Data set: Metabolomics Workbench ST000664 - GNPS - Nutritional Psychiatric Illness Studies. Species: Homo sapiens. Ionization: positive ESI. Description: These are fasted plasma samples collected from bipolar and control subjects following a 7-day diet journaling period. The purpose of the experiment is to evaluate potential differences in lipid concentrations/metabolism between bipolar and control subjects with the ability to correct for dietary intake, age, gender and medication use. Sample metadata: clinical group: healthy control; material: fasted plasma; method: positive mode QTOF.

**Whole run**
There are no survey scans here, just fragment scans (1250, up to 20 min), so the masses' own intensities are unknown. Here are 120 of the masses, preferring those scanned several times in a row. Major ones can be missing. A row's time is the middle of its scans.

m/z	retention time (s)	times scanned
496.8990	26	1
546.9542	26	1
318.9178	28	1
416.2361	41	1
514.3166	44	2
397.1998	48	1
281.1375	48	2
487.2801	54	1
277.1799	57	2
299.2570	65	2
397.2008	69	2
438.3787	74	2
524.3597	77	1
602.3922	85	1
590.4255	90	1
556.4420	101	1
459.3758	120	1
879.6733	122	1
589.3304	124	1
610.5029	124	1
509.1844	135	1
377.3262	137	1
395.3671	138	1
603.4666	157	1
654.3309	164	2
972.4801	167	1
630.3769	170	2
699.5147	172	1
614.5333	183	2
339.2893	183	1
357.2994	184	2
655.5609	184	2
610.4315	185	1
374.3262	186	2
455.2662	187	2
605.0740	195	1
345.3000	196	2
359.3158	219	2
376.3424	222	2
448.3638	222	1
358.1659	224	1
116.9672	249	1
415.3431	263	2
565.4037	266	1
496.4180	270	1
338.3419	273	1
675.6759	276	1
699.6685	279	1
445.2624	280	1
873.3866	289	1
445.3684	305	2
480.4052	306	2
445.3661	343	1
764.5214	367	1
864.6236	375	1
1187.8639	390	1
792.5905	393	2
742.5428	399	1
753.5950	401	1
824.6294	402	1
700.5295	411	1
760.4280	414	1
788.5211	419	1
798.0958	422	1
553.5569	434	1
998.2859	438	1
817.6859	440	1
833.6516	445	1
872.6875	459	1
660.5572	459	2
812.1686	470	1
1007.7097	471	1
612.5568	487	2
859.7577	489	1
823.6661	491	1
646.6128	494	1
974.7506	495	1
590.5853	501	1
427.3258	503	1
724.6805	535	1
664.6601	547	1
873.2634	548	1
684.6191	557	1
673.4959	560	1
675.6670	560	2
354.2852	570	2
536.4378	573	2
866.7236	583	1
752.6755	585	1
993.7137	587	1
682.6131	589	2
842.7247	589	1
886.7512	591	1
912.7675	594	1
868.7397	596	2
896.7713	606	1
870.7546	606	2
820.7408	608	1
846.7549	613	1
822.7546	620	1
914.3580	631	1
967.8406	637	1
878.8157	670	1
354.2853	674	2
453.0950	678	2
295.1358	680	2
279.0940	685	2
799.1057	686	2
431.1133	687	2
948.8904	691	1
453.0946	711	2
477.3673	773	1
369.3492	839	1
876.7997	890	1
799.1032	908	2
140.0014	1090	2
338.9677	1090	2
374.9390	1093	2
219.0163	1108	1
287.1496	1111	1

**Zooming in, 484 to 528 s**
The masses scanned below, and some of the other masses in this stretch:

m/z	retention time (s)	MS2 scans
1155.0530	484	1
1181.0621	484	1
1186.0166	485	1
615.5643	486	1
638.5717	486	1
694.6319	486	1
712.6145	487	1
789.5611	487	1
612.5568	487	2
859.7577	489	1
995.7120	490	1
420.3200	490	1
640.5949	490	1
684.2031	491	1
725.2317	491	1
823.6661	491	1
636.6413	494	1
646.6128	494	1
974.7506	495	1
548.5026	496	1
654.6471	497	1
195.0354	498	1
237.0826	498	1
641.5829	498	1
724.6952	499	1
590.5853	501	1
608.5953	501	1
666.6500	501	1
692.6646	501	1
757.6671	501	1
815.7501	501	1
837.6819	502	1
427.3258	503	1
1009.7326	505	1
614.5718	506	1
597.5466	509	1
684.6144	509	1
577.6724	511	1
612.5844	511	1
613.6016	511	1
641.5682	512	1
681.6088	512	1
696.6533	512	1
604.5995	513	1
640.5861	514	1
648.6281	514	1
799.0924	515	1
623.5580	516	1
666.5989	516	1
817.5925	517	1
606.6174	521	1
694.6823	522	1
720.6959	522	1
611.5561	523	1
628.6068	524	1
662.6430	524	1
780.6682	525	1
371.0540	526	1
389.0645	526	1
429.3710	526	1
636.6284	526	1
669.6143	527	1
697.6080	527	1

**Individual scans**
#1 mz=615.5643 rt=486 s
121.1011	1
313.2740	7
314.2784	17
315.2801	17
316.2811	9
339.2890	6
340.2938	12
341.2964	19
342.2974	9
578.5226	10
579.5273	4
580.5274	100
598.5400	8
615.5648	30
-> Formula candidates: C36H75N2O5+, score 0.54. Top candidate: [M+NH4]+ of C36H71NO5. Under C36H75N2O5+: fragments: 598.5400 C36H72NO5+, 580.5274 C36H70NO4+, 315.2801 C21H35N2+, 313.2740 C19H37O3+. Losses from the precursor: H2O + NH3 to 580.5274.

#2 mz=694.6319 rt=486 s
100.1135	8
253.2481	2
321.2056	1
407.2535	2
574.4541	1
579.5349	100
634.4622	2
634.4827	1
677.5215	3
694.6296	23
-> Tentative composition C43H84NO5+.
Peak formulas, by exact mass: 694.6296 C43H84NO5+ (precursor); 579.5349 C37H71O4+

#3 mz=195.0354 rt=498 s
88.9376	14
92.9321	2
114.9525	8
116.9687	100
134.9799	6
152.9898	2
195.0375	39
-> Likely inorganic or metal-containing ion.

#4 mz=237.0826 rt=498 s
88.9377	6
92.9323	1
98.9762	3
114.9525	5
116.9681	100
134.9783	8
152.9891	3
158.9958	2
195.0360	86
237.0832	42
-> Likely inorganic or metal-containing ion.

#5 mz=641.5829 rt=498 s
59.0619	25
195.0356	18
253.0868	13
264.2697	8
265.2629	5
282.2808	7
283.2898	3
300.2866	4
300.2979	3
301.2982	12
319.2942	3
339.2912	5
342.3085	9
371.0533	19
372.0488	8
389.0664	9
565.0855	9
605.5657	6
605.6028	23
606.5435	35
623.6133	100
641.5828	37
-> Tentative composition C38H77N2O5+.

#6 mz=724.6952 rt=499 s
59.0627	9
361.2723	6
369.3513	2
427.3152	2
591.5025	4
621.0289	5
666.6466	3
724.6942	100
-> Tentative composition C49H90NO2+.

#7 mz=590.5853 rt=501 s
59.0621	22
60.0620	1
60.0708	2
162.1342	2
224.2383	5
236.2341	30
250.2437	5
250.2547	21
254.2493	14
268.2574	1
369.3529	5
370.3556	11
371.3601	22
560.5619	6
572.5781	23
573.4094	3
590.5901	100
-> Tentative composition C39H76NO2+. This scan alone may not settle the call.

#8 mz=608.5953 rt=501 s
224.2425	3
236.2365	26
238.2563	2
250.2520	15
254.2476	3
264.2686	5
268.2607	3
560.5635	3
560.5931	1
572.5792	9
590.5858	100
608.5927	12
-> Tentatively the lipid Cer 39:1;O2 (C39H77NO3, [M+H]+).
Peak formulas, by exact mass: 608.5927 C39H78NO3+ (precursor); 590.5858 C39H76NO2+ (H2O lost); 572.5792 C39H74NO+ (2 H2O lost); 264.2686 C18H34N+; 250.2520 C17H32N+; 236.2365 C16H30N+

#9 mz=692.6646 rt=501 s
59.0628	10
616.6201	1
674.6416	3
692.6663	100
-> Likely inorganic or metal-containing ion. This scan alone may not settle the call.

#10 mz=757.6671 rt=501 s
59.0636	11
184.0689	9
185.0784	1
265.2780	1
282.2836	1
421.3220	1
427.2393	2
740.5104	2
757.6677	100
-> Tentative composition C44H89N2O7+. This ion alone may not settle the call.

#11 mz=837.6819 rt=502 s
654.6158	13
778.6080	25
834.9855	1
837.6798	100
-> Probably SM 42:1;O2, C47H95N2O6P, as [M+Na]+.
Peak formulas, by exact mass: 837.6798 C47H95N2NaO6P+ (precursor); 778.6080 C44H86NNaO6P+ (C3H9N lost)

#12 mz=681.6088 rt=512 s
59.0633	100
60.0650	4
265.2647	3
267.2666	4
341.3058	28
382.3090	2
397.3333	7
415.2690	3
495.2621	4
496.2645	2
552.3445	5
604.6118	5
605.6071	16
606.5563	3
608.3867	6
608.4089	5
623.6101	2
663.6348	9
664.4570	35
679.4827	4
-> Tentative composition C41H81N2O5+. This ion alone may not settle the call.

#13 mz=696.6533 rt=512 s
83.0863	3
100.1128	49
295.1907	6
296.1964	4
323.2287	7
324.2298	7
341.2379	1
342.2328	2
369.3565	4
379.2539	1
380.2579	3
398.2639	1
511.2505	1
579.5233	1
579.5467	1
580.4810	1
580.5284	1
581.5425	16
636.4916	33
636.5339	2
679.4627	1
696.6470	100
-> By mass alone: 100.1128 C6H14N+, 83.0863 C6H11+.

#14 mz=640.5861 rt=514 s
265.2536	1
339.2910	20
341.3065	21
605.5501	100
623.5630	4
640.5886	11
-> DG 18:0_18:1, C39H74O5, [M+NH4]+; diacylglycerol by its class-specific fragments. Double-bond positions are not determined.
Peak formulas, by exact mass: 640.5886 C39H78NO5+ (precursor); 623.5630 C39H75O5+ (NH3 lost); 605.5501 C39H73O4+ (H2O + NH3 lost); 341.3065 C21H41O3+; 339.2910 C21H39O3+

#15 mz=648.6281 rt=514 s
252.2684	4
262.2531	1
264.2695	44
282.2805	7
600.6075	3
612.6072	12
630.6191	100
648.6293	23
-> ceramide; Cer 18:1;O2/24:1; C42H81NO3; [M+H]+.
Peak formulas, by exact mass: 648.6293 C42H82NO3+ (precursor); 630.6191 C42H80NO2+ (H2O lost); 612.6072 C42H78NO+ (2 H2O lost); 282.2805 C18H36NO+; 264.2695 C18H34N+; 252.2684 C17H34N+

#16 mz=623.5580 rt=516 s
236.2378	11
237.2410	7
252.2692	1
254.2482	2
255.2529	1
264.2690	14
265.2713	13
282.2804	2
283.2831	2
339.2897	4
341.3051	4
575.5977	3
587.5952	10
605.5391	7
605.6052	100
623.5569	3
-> Elutes with scan 14, and the two masses fit one molecule, C39H74O5, as [M+NH4]+ there and [M+H]+ here. The ion is then C39H75O5+.

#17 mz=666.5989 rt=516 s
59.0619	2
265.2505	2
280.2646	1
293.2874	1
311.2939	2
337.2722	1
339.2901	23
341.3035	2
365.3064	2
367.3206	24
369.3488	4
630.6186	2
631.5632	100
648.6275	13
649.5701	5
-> Likely formula C41H76O5 ([M+NH4]+, ion C41H80NO5+). Class: Glycerolipids.
Peak formulas, by exact mass: 631.5632 C41H75O4+ (H2O + NH3 lost); 367.3206 C23H43O3+; 339.2901 C21H39O3+

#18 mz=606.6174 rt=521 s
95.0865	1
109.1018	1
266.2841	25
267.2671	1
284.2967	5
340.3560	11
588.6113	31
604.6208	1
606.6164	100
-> The ion is C40H80NO2+.
Peak formulas, by exact mass: 606.6164 C40H80NO2+ (precursor); 588.6113 C40H78NO+ (H2O lost); 340.3560 C22H46NO+; 284.2967 C18H38NO+; 266.2841 C18H36N+

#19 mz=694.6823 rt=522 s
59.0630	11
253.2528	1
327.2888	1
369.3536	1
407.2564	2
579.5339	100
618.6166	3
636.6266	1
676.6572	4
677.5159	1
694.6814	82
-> Likely inorganic or metal-containing ion.

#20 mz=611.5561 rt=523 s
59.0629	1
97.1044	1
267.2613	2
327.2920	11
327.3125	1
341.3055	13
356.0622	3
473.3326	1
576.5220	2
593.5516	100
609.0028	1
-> Tentative composition C38H75O5+.
Peak formulas, by exact mass: 593.5516 C38H73O4+ (H2O lost); 341.3055 C21H41O3+; 327.2920 C20H39O3+

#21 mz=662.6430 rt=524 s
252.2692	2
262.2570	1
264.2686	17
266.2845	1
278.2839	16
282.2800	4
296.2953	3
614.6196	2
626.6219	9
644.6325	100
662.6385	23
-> Tentatively the lipid Cer 43:2;O2 (C43H83NO3, [M+H]+).
Peak formulas, by exact mass: 662.6385 C43H84NO3+ (precursor); 644.6325 C43H82NO2+ (H2O lost); 626.6219 C43H80NO+ (2 H2O lost); 278.2839 C19H36N+; 264.2686 C18H34N+

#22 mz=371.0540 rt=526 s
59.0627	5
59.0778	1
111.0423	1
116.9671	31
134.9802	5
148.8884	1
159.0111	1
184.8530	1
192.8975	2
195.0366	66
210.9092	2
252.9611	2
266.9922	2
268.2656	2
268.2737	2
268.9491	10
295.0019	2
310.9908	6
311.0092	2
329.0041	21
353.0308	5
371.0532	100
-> Likely metal adduct ion.

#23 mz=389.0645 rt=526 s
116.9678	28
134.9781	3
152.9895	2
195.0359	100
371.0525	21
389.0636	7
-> The ion at 195.0359 would be the monomer if this is a proton-bound dimer. Losses from the precursor: H2O to 371.0525.

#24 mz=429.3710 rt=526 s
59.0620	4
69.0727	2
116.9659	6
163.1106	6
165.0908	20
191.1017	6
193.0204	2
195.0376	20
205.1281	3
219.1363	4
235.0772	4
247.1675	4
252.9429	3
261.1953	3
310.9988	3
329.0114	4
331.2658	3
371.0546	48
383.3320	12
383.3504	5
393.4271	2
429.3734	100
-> The ion is C29H49O2+. This scan alone may not settle the call.

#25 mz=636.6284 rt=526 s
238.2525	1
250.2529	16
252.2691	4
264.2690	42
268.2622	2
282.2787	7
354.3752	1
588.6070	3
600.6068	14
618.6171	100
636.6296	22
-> Level 3: Cer 41:1;O2 | C41H81NO3 | [M+H]+.
Peak formulas, by exact mass: 636.6296 C41H82NO3+ (precursor); 618.6171 C41H80NO2+ (H2O lost); 600.6068 C41H78NO+ (2 H2O lost); 282.2787 C18H36NO+; 264.2690 C18H34N+; 250.2529 C17H32N+

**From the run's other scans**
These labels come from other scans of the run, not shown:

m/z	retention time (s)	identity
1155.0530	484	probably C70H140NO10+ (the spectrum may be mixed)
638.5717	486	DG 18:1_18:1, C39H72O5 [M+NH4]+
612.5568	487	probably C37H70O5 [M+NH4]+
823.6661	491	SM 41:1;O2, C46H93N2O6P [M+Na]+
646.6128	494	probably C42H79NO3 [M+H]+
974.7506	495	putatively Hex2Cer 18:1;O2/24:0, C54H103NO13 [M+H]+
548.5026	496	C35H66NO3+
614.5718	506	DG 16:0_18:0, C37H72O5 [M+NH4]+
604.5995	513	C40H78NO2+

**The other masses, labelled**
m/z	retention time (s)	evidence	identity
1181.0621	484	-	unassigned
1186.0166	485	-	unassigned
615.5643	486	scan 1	unassigned
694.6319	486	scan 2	tentatively C43H84NO5+
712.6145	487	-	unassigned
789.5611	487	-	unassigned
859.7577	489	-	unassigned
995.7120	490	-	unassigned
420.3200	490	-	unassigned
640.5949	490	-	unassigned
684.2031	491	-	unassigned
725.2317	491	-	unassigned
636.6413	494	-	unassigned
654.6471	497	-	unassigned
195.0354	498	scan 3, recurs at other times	probably an inorganic or metal-containing ion (perhaps background, or a peak's tail)
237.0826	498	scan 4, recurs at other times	probably an inorganic or metal-containing ion (perhaps background, or a peak's tail)
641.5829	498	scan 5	tentatively C38H77N2O5+
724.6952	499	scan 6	tentatively C49H90NO2+
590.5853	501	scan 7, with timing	probably [M+H-H2O]+ of the molecule that gives 608.5953 (tentatively Cer 39:1;O2)
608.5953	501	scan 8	tentatively Cer 39:1;O2, C39H77NO3 [M+H]+
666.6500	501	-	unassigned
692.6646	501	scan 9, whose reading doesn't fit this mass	unassigned
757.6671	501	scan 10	tentatively C44H89N2O7+
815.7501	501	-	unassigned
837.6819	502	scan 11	likely SM 42:1;O2, C47H95N2O6P [M+Na]+
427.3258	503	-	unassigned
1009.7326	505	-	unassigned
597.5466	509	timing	probably [M+H]+ of the molecule that gives 614.5718 (DG 16:0_18:0)
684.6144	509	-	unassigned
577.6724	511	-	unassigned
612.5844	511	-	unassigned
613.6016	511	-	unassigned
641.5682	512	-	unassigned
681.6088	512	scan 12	tentatively C41H81N2O5+
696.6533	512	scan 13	unassigned
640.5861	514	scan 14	DG 18:0_18:1, C39H74O5 [M+NH4]+
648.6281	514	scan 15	Cer 18:1;O2/24:1, C42H81NO3 [M+H]+
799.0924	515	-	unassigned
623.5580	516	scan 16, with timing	probably [M+H]+ of the molecule that gives 640.5861 (DG 18:0_18:1)
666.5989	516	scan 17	probably C41H76O5 [M+NH4]+
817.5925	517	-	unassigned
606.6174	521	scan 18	C40H80NO2+
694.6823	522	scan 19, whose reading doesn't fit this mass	unassigned
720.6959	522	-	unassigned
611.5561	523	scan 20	tentatively C38H75O5+
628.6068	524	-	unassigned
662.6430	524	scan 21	tentatively Cer 43:2;O2, C43H83NO3 [M+H]+
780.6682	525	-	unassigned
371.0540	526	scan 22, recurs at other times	probably a metal adduct ion (perhaps background, or a peak's tail)
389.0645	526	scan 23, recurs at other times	unassigned (perhaps background, or a peak's tail)
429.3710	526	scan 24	probably C29H49O2+
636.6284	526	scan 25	Cer 41:1;O2, C41H81NO3 [M+H]+
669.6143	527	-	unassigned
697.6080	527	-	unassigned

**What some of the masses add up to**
- At 501 s, 2 masses probably come from one molecule, tentatively Cer 39:1;O2 (C39H77NO3): 608.5953 [M+H]+ and 590.5853 [M+H-H2O]+.
- At 506 s, 2 masses probably come from one molecule, DG 16:0_18:0 (C37H72O5): 614.5718 [M+NH4]+ and 597.5466 [M+H]+.
- At 514 s, 2 masses probably come from one molecule, DG 18:0_18:1 (C39H74O5): 640.5861 [M+NH4]+ and 623.5580 [M+H]+.